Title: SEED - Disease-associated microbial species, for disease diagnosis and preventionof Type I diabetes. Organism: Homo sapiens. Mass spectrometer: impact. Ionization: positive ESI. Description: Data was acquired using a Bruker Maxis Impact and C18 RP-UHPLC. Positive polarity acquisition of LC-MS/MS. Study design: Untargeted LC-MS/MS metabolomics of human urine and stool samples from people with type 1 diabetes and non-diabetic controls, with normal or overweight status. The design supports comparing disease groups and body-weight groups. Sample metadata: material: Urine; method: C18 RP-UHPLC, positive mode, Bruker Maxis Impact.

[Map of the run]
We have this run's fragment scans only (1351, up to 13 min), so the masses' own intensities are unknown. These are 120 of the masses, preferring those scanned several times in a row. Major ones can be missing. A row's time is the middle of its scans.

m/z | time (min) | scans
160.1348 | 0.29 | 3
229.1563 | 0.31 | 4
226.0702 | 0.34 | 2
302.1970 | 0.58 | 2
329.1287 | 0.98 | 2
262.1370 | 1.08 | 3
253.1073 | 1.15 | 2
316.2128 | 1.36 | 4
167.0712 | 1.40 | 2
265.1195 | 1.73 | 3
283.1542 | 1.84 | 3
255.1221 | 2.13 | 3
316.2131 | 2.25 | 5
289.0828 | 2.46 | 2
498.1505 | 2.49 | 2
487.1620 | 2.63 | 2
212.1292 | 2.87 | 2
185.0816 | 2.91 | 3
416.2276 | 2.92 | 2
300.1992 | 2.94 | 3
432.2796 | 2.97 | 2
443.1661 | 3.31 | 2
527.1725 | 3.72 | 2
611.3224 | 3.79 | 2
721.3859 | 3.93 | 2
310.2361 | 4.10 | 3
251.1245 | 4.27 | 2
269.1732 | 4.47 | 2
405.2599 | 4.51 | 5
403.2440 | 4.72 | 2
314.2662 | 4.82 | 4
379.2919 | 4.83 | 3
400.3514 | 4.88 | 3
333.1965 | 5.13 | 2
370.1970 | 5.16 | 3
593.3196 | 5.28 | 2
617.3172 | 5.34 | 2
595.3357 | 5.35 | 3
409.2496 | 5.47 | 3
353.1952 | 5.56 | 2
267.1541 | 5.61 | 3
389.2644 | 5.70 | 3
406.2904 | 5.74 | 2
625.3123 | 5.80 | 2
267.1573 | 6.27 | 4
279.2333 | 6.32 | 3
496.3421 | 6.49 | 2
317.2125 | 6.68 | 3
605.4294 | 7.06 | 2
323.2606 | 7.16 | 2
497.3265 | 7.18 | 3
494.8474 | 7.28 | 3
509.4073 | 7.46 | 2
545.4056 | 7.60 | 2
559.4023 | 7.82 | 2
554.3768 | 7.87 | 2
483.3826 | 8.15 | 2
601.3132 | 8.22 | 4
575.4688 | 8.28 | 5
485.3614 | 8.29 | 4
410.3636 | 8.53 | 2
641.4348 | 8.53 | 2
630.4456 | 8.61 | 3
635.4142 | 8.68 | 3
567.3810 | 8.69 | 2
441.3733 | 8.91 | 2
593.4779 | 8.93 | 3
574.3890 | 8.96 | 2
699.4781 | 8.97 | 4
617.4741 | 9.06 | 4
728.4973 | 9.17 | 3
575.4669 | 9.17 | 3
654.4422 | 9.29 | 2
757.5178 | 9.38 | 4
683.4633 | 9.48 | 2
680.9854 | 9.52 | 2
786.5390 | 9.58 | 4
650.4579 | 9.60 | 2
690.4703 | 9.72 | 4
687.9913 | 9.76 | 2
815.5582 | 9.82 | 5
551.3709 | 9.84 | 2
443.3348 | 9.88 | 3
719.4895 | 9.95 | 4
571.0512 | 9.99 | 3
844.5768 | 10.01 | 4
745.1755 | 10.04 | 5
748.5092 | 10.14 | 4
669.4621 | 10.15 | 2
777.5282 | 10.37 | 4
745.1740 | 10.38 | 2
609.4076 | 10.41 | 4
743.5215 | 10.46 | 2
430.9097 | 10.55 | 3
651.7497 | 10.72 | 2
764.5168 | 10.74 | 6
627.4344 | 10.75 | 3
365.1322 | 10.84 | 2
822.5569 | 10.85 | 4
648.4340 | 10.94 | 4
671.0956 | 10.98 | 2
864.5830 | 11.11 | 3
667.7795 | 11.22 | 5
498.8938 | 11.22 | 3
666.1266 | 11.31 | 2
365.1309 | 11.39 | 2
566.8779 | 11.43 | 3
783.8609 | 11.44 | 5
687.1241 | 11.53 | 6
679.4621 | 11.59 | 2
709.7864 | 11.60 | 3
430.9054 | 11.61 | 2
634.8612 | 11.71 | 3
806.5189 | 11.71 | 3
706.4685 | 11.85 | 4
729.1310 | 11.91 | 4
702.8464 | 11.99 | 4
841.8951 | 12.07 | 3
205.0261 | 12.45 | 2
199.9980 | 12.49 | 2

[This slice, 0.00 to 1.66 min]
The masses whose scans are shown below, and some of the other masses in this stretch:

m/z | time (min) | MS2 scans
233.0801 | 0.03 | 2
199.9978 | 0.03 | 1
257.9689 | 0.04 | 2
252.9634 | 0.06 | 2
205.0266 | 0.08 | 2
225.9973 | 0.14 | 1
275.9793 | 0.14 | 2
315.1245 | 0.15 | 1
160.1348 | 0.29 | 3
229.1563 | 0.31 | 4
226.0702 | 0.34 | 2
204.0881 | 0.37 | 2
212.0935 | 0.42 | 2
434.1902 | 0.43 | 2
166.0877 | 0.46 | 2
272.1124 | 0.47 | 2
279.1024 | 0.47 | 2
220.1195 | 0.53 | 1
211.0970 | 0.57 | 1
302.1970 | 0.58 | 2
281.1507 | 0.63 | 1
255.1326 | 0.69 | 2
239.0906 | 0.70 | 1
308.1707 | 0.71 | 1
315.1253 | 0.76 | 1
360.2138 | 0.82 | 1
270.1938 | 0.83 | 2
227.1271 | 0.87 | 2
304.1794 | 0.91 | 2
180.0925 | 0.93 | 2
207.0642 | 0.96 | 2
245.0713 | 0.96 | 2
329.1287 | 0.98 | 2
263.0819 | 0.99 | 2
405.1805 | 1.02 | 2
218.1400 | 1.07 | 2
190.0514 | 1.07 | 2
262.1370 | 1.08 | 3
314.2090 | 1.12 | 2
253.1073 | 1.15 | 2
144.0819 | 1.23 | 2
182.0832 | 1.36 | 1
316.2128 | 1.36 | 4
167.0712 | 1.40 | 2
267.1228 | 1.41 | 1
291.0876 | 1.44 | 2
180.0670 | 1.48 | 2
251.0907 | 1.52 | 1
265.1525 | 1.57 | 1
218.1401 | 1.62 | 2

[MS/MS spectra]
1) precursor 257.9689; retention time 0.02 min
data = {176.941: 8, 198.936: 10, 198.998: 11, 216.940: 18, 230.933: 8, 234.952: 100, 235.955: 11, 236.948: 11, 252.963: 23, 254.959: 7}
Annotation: Reads as inorganic or metal-containing ion. (p = 0.80)

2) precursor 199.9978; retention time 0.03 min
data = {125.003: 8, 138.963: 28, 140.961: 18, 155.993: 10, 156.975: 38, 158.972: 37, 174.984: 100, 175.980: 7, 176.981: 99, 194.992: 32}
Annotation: Reads as inorganic or metal-containing ion. (p = 0.80)

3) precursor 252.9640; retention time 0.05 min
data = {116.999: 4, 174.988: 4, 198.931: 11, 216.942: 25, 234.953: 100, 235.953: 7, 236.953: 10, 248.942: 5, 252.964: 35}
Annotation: Reads as inorganic or metal-containing ion. (p = 0.80)

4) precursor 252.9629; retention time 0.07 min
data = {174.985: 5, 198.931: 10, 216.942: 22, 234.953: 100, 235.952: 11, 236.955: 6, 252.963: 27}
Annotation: Reads as inorganic or metal-containing ion. (p = 0.80)

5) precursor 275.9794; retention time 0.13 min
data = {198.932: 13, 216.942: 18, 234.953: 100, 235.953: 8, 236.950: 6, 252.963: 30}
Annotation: Reads as inorganic or metal-containing ion. (p = 0.80)

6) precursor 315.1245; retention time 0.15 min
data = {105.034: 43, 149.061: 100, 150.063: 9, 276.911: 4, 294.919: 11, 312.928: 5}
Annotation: [M+H]+ of C18H18O5; probably Diethylene glycol dibenzoate, O=C(OCCOCCOC(=O)c1ccccc1)c1ccccc1 or a near isomer. (p = 0.87).
Peak formulas, by exact mass: 105.034 C7H5O+; 149.061 C9H9O2+
Possible structures for C18H18O5 [M+H]+ (probability): Diethylene glycol dibenzoate, O=C(OCCOCCOC(=O)c1ccccc1)c1ccccc1 (0.44); none of these (0.56)

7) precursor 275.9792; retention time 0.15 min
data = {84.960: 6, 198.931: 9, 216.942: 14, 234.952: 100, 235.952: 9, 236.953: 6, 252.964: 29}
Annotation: Reads as inorganic or metal-containing ion. (p = 0.80)

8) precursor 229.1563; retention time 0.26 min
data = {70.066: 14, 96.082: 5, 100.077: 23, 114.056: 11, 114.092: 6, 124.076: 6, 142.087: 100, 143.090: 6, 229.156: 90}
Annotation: [M]+ of C11H21N2O3; best candidate, uncertain: Tmap, CC(C(=O)N1CCCC1C(=O)[O-])[N+](C)(C)C. (p = 0.67).
Peak formulas, by exact mass: 70.066 C4H8N+; 96.082 C6H10N+; 100.077 C5H10NO+; 114.056 C5H8NO2+; 114.092 C6H12NO+; 124.076 C7H10NO+; 142.087 C7H12NO2+ (loss of C4H9NO); 229.156 precursor
Possible structures (probability): Tmap, CC(C(=O)N1CCCC1C(=O)[O-])[N+](C)(C)C as [M]+ (0.67); C[N+](C)(C)CCC(=O)N1CCCC1C(=O)O as [M]+ (in silico) (0.03); none of these (0.30)

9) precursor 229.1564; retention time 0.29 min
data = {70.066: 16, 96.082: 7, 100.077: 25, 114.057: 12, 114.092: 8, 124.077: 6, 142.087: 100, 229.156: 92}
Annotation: [M]+ of C11H21N2O3; best candidate, uncertain: Tmap, CC(C(=O)N1CCCC1C(=O)[O-])[N+](C)(C)C. (p = 0.67).
Peak formulas, by exact mass: 70.066 C4H8N+; 96.082 C6H10N+; 100.077 C5H10NO+; 114.092 C6H12NO+; 124.077 C7H10NO+; 142.087 C7H12NO2+ (loss of C4H9NO); 229.156 precursor
Possible structures (probability): Tmap, CC(C(=O)N1CCCC1C(=O)[O-])[N+](C)(C)C as [M]+ (0.67); C[N+](C)(C)CCC(=O)N1CCCC1C(=O)O as [M]+ (in silico) (0.03); none of these (0.30)

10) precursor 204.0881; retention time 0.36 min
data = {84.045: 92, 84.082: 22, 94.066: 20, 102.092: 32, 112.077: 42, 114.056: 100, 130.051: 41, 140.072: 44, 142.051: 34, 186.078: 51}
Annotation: [M+H]+ of C8H13NO5; best candidate, uncertain: 1-(2,3-dihydroxypropyl)-5-oxopyrrolidine-2-carboxylic acid, O=C(O)C1CCC(=O)N1CC(O)CO. (p = 0.51). Class: Carboxylic acids and derivatives.
Peak formulas, by exact mass: 84.045 C4H6NO+; 84.082 C5H10N+; 94.066 C6H8N+; 102.092 C5H12NO+; 112.077 C6H10NO+ (loss of C2H4O4); 114.056 C5H8NO2+ (loss of C3H6O3); 130.051 C5H8NO3+ (loss of C3H6O2); 140.072 C7H10NO2+ (loss of CH2O2 + H2O); 142.051 C6H8NO3+ (loss of C2H6O2); 186.078 C8H12NO4+ (loss of H2O)
Possible structures for C8H13NO5 [M+H]+ (probability): 1-(2,3-dihydroxypropyl)-5-oxopyrrolidine-2-carboxylic acid, O=C(O)C1CCC(=O)N1CC(O)CO (0.51); 3-hydroxy-2-(4-hydroxy-2-oxopyrrolidin-1-yl)butanoic acid, CC(O)C(C(=O)O)N1CC(O)CC1=O (0.04); O=C(O)CN1C(=O)CCC1C(O)CO (in silico) (0.03); none of these (0.42)

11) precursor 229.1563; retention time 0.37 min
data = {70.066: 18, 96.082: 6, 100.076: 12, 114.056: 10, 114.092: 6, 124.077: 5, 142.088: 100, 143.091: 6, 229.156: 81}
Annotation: [M]+ of C11H21N2O3; best candidate, uncertain: Tmap, CC(C(=O)N1CCCC1C(=O)[O-])[N+](C)(C)C. (p = 0.68).
Peak formulas, by exact mass: 70.066 C4H8N+; 96.082 C6H10N+; 100.076 C5H10NO+; 114.056 C5H8NO2+; 114.092 C6H12NO+; 124.077 C7H10NO+; 142.088 C7H12NO2+ (loss of C4H9NO); 229.156 precursor
Possible structures (probability): Tmap, CC(C(=O)N1CCCC1C(=O)[O-])[N+](C)(C)C as [M]+ (0.68); C[N+](C)(C)CCC(=O)N1CCCC1C(=O)O as [M]+ (in silico) (0.03); none of these (0.29)

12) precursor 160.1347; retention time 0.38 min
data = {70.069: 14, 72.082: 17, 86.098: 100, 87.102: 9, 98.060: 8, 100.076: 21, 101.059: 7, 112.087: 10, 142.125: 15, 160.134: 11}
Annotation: Composition C8H18NO2+; not identified further. (p = 0.96).
Peak formulas, by exact mass: 72.082 C4H10N+ (loss of C4H8O2); 86.098 C5H12N+ (loss of C3H6O2); 98.060 C5H8NO+; 100.076 C5H10NO+ (loss of C3H8O); 101.059 C5H9O2+ (loss of C3H9N); 160.134 precursor

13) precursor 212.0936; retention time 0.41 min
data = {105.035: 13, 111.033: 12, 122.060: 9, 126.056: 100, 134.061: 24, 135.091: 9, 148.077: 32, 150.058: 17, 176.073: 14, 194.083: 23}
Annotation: Likely formula C10H13NO4 ([M+H]+, ion C10H14NO4+). (p = 0.81).
Peak formulas, by exact mass: 105.035 C7H5O+; 122.060 C7H8NO+ (loss of C3H6O3); 126.056 C6H8NO2+ (loss of C4H6O2); 134.061 C8H8NO+ (loss of C2H6O3); 148.077 C9H10NO+ (loss of CH2O2 + H2O); 176.073 C10H10NO2+ (loss of 2 H2O); 194.083 C10H12NO3+ (loss of H2O)

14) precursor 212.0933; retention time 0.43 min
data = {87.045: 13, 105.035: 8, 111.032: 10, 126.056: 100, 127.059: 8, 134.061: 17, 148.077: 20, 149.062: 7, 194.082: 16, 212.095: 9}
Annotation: Likely formula C10H13NO4 ([M+H]+, ion C10H14NO4+). (p = 0.82).
Peak formulas, by exact mass: 87.045 C4H7O2+; 105.035 C7H5O+; 126.056 C6H8NO2+ (loss of C4H6O2); 134.061 C8H8NO+ (loss of C2H6O3); 148.077 C9H10NO+ (loss of CH2O2 + H2O); 194.082 C10H12NO3+ (loss of H2O)

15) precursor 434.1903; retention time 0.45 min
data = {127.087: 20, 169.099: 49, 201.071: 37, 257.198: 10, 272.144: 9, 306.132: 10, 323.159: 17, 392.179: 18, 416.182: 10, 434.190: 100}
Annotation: Likely formula C17H31N5O4S2 ([M+H]+, ion C17H32N5O4S2+). A better scan would help confirm this. (p = 0.75).
Peak formulas, by exact mass: 127.087 C6H11N2O+; 169.099 C8H13N2O2+; 257.198 C12H25N4O2+; 272.144 C12H22N3O2S+; 306.132 C12H24N3O2S2+; 323.159 C12H27N4O2S2+; 392.179 C15H30N5O3S2+ (loss of C2H2O); 416.182 C17H30N5O3S2+ (loss of H2O); 434.190 precursor

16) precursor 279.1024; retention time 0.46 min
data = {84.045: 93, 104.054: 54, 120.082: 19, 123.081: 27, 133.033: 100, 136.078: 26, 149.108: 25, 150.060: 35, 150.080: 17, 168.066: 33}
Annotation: [M+H]+ of C10H18N2O5S; best candidate, uncertain: gamma-Glutamylmethionine, CSCCC(NC(=O)CCC(N)C(=O)O)C(=O)O. (p = 0.63). Class: Carboxylic acids and derivatives.
Peak formulas, by exact mass: 84.045 C4H6NO+; 104.054 C4H10NS+; 120.082 C8H10N+; 123.081 C8H11O+; 133.033 C5H9O2S+; 136.078 C5H14NOS+; 149.108 C9H13N2+; 150.060 C5H12NO2S+; 168.066 C8H10NO3+
Possible structures for C10H18N2O5S [M+H]+ (probability): gamma-Glutamylmethionine, CSCCC(NC(=O)CCC(N)C(=O)O)C(=O)O (0.63); Glu-Met, CSCCC(NC(=O)C(N)CCC(=O)O)C(=O)O (0.04); none of these (0.33)

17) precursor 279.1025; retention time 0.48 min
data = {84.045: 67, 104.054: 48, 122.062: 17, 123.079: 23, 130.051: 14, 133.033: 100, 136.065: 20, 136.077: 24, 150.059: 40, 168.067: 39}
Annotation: [M+H]+ of C10H18N2O5S; best candidate, uncertain: gamma-Glutamylmethionine, CSCCC(NC(=O)CCC(N)C(=O)O)C(=O)O. (p = 0.61). Class: Carboxylic acids and derivatives.
Peak formulas, by exact mass: 84.045 C4H6NO+; 104.054 C4H10NS+; 123.079 C8H11O+; 130.051 C5H8NO3+; 133.033 C5H9O2S+; 136.077 C8H10NO+; 150.059 C5H12NO2S+
Possible structures for C10H18N2O5S [M+H]+ (probability): gamma-Glutamylmethionine, CSCCC(NC(=O)CCC(N)C(=O)O)C(=O)O (0.61); none of these (0.39)

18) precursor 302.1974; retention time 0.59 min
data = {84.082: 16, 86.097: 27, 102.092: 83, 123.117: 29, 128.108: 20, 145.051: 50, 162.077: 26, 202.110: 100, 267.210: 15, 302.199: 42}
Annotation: Ion formula probably C15H28NO5+. (p = 0.57).
Peak formulas, by exact mass: 84.082 C5H10N+; 86.097 C5H12N+; 102.092 C5H12NO+; 123.117 C9H15+; 128.108 C7H14NO+; 145.051 C6H9O4+; 162.077 C6H12NO4+; 202.110 C9H16NO4+; 302.199 precursor
Possible structures for C15H27NO5 [M+H]+ (probability): CC1(C)CC(O)CC(C)(C)N1CCOC(=O)CCC(=O)O (0.14); CC1(C)CC(O)CC(C)(C)N1CCOC(=O)CCOC=O (0.09); CC1(C)CC(OC(=O)CCC(=O)O)CC(C)(C)N1CCO (0.07); none of these (0.70)

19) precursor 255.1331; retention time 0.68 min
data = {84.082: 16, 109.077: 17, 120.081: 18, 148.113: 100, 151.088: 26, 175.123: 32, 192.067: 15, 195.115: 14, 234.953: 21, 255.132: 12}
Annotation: Ion formula probably C12H19N2O4+. A better scan would help confirm this. (p = 0.72).
Peak formulas, by exact mass: 84.082 C5H10N+; 109.077 C6H9N2+; 120.081 C8H10N+; 148.113 C10H14N+; 151.088 C8H11N2O+; 175.123 C11H15N2+ (loss of CH4O4); 192.067 C10H10NO3+; 195.115 C10H15N2O2+ (loss of C2H4O2); 255.132 precursor

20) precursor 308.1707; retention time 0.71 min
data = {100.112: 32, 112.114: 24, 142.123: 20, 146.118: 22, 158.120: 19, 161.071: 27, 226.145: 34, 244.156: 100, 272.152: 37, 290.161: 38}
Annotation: Ion formula probably C13H26NO7+. (p = 0.80).
Peak formulas, by exact mass: 100.112 C6H14N+; 112.114 C7H14N+; 142.123 C8H16NO+; 146.118 C7H16NO2+; 226.145 C12H20NO3+; 244.156 C12H22NO4+ (loss of CH2O2 + H2O); 272.152 C13H22NO5+ (loss of 2 H2O); 290.161 C13H24NO6+ (loss of H2O)

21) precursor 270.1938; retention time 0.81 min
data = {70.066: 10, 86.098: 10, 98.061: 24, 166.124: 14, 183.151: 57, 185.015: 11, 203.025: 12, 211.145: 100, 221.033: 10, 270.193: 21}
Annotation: Likely formula C12H23N5O2 ([M+H]+, ion C12H24N5O2+). (p = 0.72).
Peak formulas, by exact mass: 70.066 C4H8N+; 86.098 C5H12N+; 98.061 C5H8NO+; 166.124 C10H16NO+; 211.145 C11H19N2O2+ (loss of CH5N3); 270.193 precursor
Possible structures for C12H23N5O2 [M+H]+ (probability): cyclo(L-Leu-Arg), CC(C)CC1NC(=O)C(CCCNC(=N)N)NC1=O (0.39); CCC(C)C1NC(=O)C(CCCNC(=N)N)NC1=O (in silico) (0.04); none of these (0.57)

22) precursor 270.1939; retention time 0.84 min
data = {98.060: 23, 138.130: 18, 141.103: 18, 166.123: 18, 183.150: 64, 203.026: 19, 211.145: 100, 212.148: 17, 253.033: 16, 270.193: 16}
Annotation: Ion formula probably C12H24N5O2+. A better scan would help confirm this. (p = 0.70).
Peak formulas, by exact mass: 98.060 C5H8NO+; 138.130 C9H16N+; 141.103 C7H13N2O+; 166.123 C10H16NO+; 183.150 C10H19N2O+ (loss of C2H5N3O); 211.145 C11H19N2O2+ (loss of CH5N3); 270.193 precursor
Possible structures for C12H23N5O2 [M+H]+ (probability): cyclo(L-Leu-Arg), CC(C)CC1NC(=O)C(CCCNC(=N)N)NC1=O (0.25); CCC(C)C1NC(=O)C(CCCNC(=N)N)NC1=O (in silico) (0.03); none of these (0.72)

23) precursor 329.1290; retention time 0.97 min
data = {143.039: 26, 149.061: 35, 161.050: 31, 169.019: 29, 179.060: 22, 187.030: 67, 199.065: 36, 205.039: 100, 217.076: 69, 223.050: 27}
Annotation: Reads as metal adduct ion. (p = 0.60)

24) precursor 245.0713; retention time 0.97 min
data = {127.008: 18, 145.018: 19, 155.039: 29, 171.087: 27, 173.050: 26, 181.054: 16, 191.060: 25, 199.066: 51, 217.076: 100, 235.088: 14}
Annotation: Reads as metal adduct ion. A better scan would help confirm this. (p = 0.76)

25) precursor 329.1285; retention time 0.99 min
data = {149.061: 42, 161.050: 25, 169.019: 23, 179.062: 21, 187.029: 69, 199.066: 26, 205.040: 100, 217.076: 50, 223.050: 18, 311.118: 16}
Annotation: Reads as metal adduct ion. (p = 0.60)

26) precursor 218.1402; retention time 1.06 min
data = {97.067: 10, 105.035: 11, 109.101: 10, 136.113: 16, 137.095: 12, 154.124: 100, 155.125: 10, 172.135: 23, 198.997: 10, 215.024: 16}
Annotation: Ion formula probably C10H20NO4+. (p = 0.81).
Peak formulas, by exact mass: 97.067 C6H9O+; 105.035 C7H5O+; 109.101 C8H13+; 136.113 C9H14N+; 137.095 C9H13O+; 154.124 C9H16NO+ (loss of CH2O2 + H2O); 172.135 C9H18NO2+ (loss of CH2O2)

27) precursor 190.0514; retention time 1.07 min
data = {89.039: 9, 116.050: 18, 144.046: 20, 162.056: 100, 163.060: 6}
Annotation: Likely formula C7H11NO3S ([M+H]+, ion C7H12NO3S+). (p = 0.94). Class: Carboxylic acids and derivatives.
Peak formulas, by exact mass: 89.039 C7H5+; 162.056 C6H12NO2S+ (loss of CO)
Possible structures for C7H11NO3S [M+H]+ (probability): CC(NC1CCSC1=O)C(=O)O (0.11); CC1(C)SCC(C(=O)O)N1C=O (0.10); 3-[formyl(methyl)amino]thiolane-3-carboxylic acid, CN(C=O)C1(C(=O)O)CCSC1 (0.05); 3-formyl-5,5-dimethyl-1,3-thiazolidine-4-carboxylic acid, CC1(C)SCN(C=O)C1C(=O)O (0.04); 6,6-dimethyl-5-oxothiomorpholine-3-carboxylic acid, CC1(C)SCC(C(=O)O)NC1=O (0.04); none of these (0.66)

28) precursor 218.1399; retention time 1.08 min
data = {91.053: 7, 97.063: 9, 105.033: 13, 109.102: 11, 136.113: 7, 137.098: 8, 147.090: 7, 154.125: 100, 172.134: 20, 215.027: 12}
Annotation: Composition C10H20NO4+; not identified further. Some main peaks are unassigned, so the spectrum may be mixed.

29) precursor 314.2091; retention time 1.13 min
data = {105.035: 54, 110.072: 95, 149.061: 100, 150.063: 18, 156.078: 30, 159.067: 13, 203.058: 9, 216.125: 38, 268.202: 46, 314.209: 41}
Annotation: Ion formula probably C15H28N3O4+. (p = 0.50).
Peak formulas, by exact mass: 105.035 C7H5O+; 110.072 C5H8N3+; 149.061 C9H9O2+; 159.067 C7H11O4+; 216.125 C10H18NO4+ (loss of C5H10N2); 268.202 C14H26N3O2+ (loss of CH2O2); 314.209 precursor

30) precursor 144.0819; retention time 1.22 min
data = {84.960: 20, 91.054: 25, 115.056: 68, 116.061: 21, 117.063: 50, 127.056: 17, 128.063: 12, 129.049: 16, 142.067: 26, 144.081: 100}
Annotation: Composition C10H10N+; not identified further.

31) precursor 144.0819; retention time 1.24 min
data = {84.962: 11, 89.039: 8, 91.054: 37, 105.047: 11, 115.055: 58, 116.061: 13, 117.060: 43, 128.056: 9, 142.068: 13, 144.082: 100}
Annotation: Composition C10H10N+; not identified further. (p = 1.00). Class: Indoles and derivatives.
Peak formulas, by exact mass: 89.039 C7H5+ (loss of C3H5N); 91.054 C7H7+ (loss of C3H3N); 115.055 C9H7+ (loss of CH3N); 144.082 precursor

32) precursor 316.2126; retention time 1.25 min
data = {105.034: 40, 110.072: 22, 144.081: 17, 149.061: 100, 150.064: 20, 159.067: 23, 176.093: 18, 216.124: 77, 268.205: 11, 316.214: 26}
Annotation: Tentatively COC(=O)CCC(=O)OCCN1C(C)(C)CC(O)CC1(C)C or a related isomer (C16H29NO5, [M+H]+). (p = 0.52).
Peak formulas, by exact mass: 105.034 C7H5O+; 144.081 C10H10N+; 149.061 C9H9O2+; 176.093 C7H14NO4+; 216.124 C10H18NO4+
Possible structures for C16H29NO5 [M+H]+ (probability): COC(=O)CCC(=O)OCCN1C(C)(C)CC(O)CC1(C)C (0.41); C=C(CC(=O)OC)OOCCN1C(C)(C)CC(O)CC1(C)C (0.07); COC(=O)CCC(=O)OCCN1C(C)(C)CCC(O)C1(C)C (0.05); none of these (0.47)

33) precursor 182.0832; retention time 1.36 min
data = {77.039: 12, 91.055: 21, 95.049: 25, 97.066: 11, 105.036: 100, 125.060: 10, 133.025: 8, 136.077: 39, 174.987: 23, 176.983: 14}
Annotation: Ion formula probably C9H12NO3+. Some main peaks are unassigned, so the spectrum may be mixed.

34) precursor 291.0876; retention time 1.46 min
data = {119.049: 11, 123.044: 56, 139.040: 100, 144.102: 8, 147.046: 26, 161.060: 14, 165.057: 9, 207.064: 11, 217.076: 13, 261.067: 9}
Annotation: [M+H]+ of C15H14O6, probably epicatechin, Oc1cc(O)c2c(c1)OC(c1ccc(O)c(O)c1)C(O)C2. (p = 0.78). Class: Flavonoids.
Peak formulas, by exact mass: 119.049 C8H7O+; 123.044 C7H7O2+; 139.040 C7H7O3+; 147.046 C9H7O2+; 161.060 C10H9O2+; 207.064 C11H11O4+ (loss of C4H4O2)
Possible structures for C15H14O6 [M+H]+ (probability): epicatechin, Oc1cc(O)c2c(c1)OC(c1ccc(O)c(O)c1)C(O)C2 (0.78); none of these (0.22)

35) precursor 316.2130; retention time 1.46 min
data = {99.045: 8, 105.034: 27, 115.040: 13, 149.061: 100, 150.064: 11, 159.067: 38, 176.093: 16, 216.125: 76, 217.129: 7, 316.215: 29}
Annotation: Tentatively COC(=O)CCC(=O)OCCN1C(C)(C)CC(O)CC1(C)C or a related isomer (C16H29NO5, [M+H]+). (p = 0.52).
Peak formulas, by exact mass: 99.045 C5H7O2+; 105.034 C7H5O+; 115.040 C5H7O3+; 149.061 C9H9O2+; 159.067 C7H11O4+; 176.093 C7H14NO4+; 216.125 C10H18NO4+; 316.215 precursor
Possible structures for C16H29NO5 [M+H]+ (probability): COC(=O)CCC(=O)OCCN1C(C)(C)CC(O)CC1(C)C (0.41); C=C(CC(=O)OC)OOCCN1C(C)(C)CC(O)CC1(C)C (0.07); COC(=O)CCC(=O)OCCN1C(C)(C)CCC(O)C1(C)C (0.05); none of these (0.47)

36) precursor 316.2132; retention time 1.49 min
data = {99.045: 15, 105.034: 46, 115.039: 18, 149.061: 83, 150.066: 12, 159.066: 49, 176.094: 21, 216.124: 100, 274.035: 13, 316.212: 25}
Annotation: Tentatively COC(=O)CCC(=O)OCCN1C(C)(C)CC(O)CC1(C)C or a related isomer (C16H29NO5, [M+H]+). (p = 0.52).
Peak formulas, by exact mass: 99.045 C5H7O2+; 105.034 C7H5O+; 115.039 C5H7O3+; 149.061 C9H9O2+; 159.066 C7H11O4+; 176.094 C7H14NO4+; 216.124 C10H18NO4+; 316.212 precursor
Possible structures for C16H29NO5 [M+H]+ (probability): COC(=O)CCC(=O)OCCN1C(C)(C)CC(O)CC1(C)C (0.41); C=C(CC(=O)OC)OOCCN1C(C)(C)CC(O)CC1(C)C (0.07); COC(=O)CCC(=O)OCCN1C(C)(C)CCC(O)C1(C)C (0.05); none of these (0.47)

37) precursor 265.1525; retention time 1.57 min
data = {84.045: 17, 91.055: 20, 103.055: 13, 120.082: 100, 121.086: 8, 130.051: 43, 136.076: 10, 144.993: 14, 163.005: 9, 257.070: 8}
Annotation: Tentatively Phenylalanylvaline, CC(C)C(NC(=O)C(N)Cc1ccccc1)C(=O)O or a related isomer (C14H20N2O3, [M+H]+). (p = 0.56).
Peak formulas, by exact mass: 84.045 C4H6NO+; 91.055 C7H7+; 103.055 C8H7+; 120.082 C8H10N+; 130.051 C5H8NO3+; 136.076 C8H10NO+

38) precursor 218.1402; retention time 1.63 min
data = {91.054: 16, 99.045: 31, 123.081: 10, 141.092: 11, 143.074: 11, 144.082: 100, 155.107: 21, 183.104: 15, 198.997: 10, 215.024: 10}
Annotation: Composition C10H20NO4+; not identified further.

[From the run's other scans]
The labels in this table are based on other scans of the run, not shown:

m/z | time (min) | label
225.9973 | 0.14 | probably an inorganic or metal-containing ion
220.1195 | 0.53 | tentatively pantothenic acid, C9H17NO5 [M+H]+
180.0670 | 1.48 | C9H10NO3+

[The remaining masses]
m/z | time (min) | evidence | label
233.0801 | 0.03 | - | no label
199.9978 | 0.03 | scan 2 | probably an inorganic or metal-containing ion
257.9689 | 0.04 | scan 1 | probably an inorganic or metal-containing ion
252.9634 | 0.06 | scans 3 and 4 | probably an inorganic or metal-containing ion
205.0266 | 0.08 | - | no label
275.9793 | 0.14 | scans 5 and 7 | probably an inorganic or metal-containing ion
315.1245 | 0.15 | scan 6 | likely Diethylene glycol dibenzoate or an isomer, C18H18O5 [M+H]+, usually a lab contaminant
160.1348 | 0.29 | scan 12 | C8H18NO2+
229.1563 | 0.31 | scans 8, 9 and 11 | tentatively Tmap, C11H21N2O3 [M]+
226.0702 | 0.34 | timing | probably [M+Na]+ of the molecule that gives 204.0881 (C8H13NO5)
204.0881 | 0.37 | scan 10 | tentatively 1-(2,3-dihydroxypropyl)-5-oxopyrrolidine-2-carboxylic acid, C8H13NO5 [M+H]+
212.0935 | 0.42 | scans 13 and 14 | probably C10H13NO4 [M+H]+
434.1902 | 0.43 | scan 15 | probably C17H31N5O4S2 [M+H]+
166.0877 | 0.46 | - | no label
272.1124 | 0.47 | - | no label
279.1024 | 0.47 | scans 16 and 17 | tentatively gamma-Glutamylmethionine, C10H18N2O5S [M+H]+
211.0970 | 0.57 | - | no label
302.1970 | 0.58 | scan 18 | tentatively C15H28NO5+
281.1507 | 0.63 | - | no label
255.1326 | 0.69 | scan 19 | tentatively C12H19N2O4+
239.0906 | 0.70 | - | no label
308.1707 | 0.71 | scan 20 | tentatively C13H26NO7+
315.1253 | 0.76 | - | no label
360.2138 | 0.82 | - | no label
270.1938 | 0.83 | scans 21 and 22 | probably C12H23N5O2 [M+H]+
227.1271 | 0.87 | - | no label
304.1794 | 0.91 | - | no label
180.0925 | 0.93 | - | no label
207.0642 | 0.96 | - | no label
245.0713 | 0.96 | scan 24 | probably a metal adduct ion
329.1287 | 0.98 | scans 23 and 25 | probably a metal adduct ion
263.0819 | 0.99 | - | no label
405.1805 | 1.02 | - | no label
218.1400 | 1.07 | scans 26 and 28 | tentatively C10H20NO4+
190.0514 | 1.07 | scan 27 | probably C7H11NO3S [M+H]+
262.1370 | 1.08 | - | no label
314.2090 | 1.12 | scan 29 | tentatively C15H28N3O4+
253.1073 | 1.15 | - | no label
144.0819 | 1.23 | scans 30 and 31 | probably C10H10N+
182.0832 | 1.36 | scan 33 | tentatively C9H12NO3+ (the spectrum may be mixed)
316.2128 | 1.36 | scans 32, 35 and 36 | tentatively COC(=O)CCC(=O)OCCN1C(C)(C)CC(O)CC1(C)C or an isomer, C16H29NO5 [M+H]+, usually a lab contaminant
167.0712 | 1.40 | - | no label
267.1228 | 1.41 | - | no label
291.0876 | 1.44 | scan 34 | likely epicatechin, C15H14O6 [M+H]+
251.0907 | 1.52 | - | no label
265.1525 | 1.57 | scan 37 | tentatively Phenylalanylvaline or an isomer, C14H20N2O3 [M+H]+
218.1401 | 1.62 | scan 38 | probably C10H20NO4+

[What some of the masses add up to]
- At 0.37 min, 2 masses probably come from one molecule, tentatively 1-(2,3-dihydroxypropyl)-5-oxopyrrolidine-2-carboxylic acid (C8H13NO5): 204.0881 [M+H]+ and 226.0702 [M+Na]+.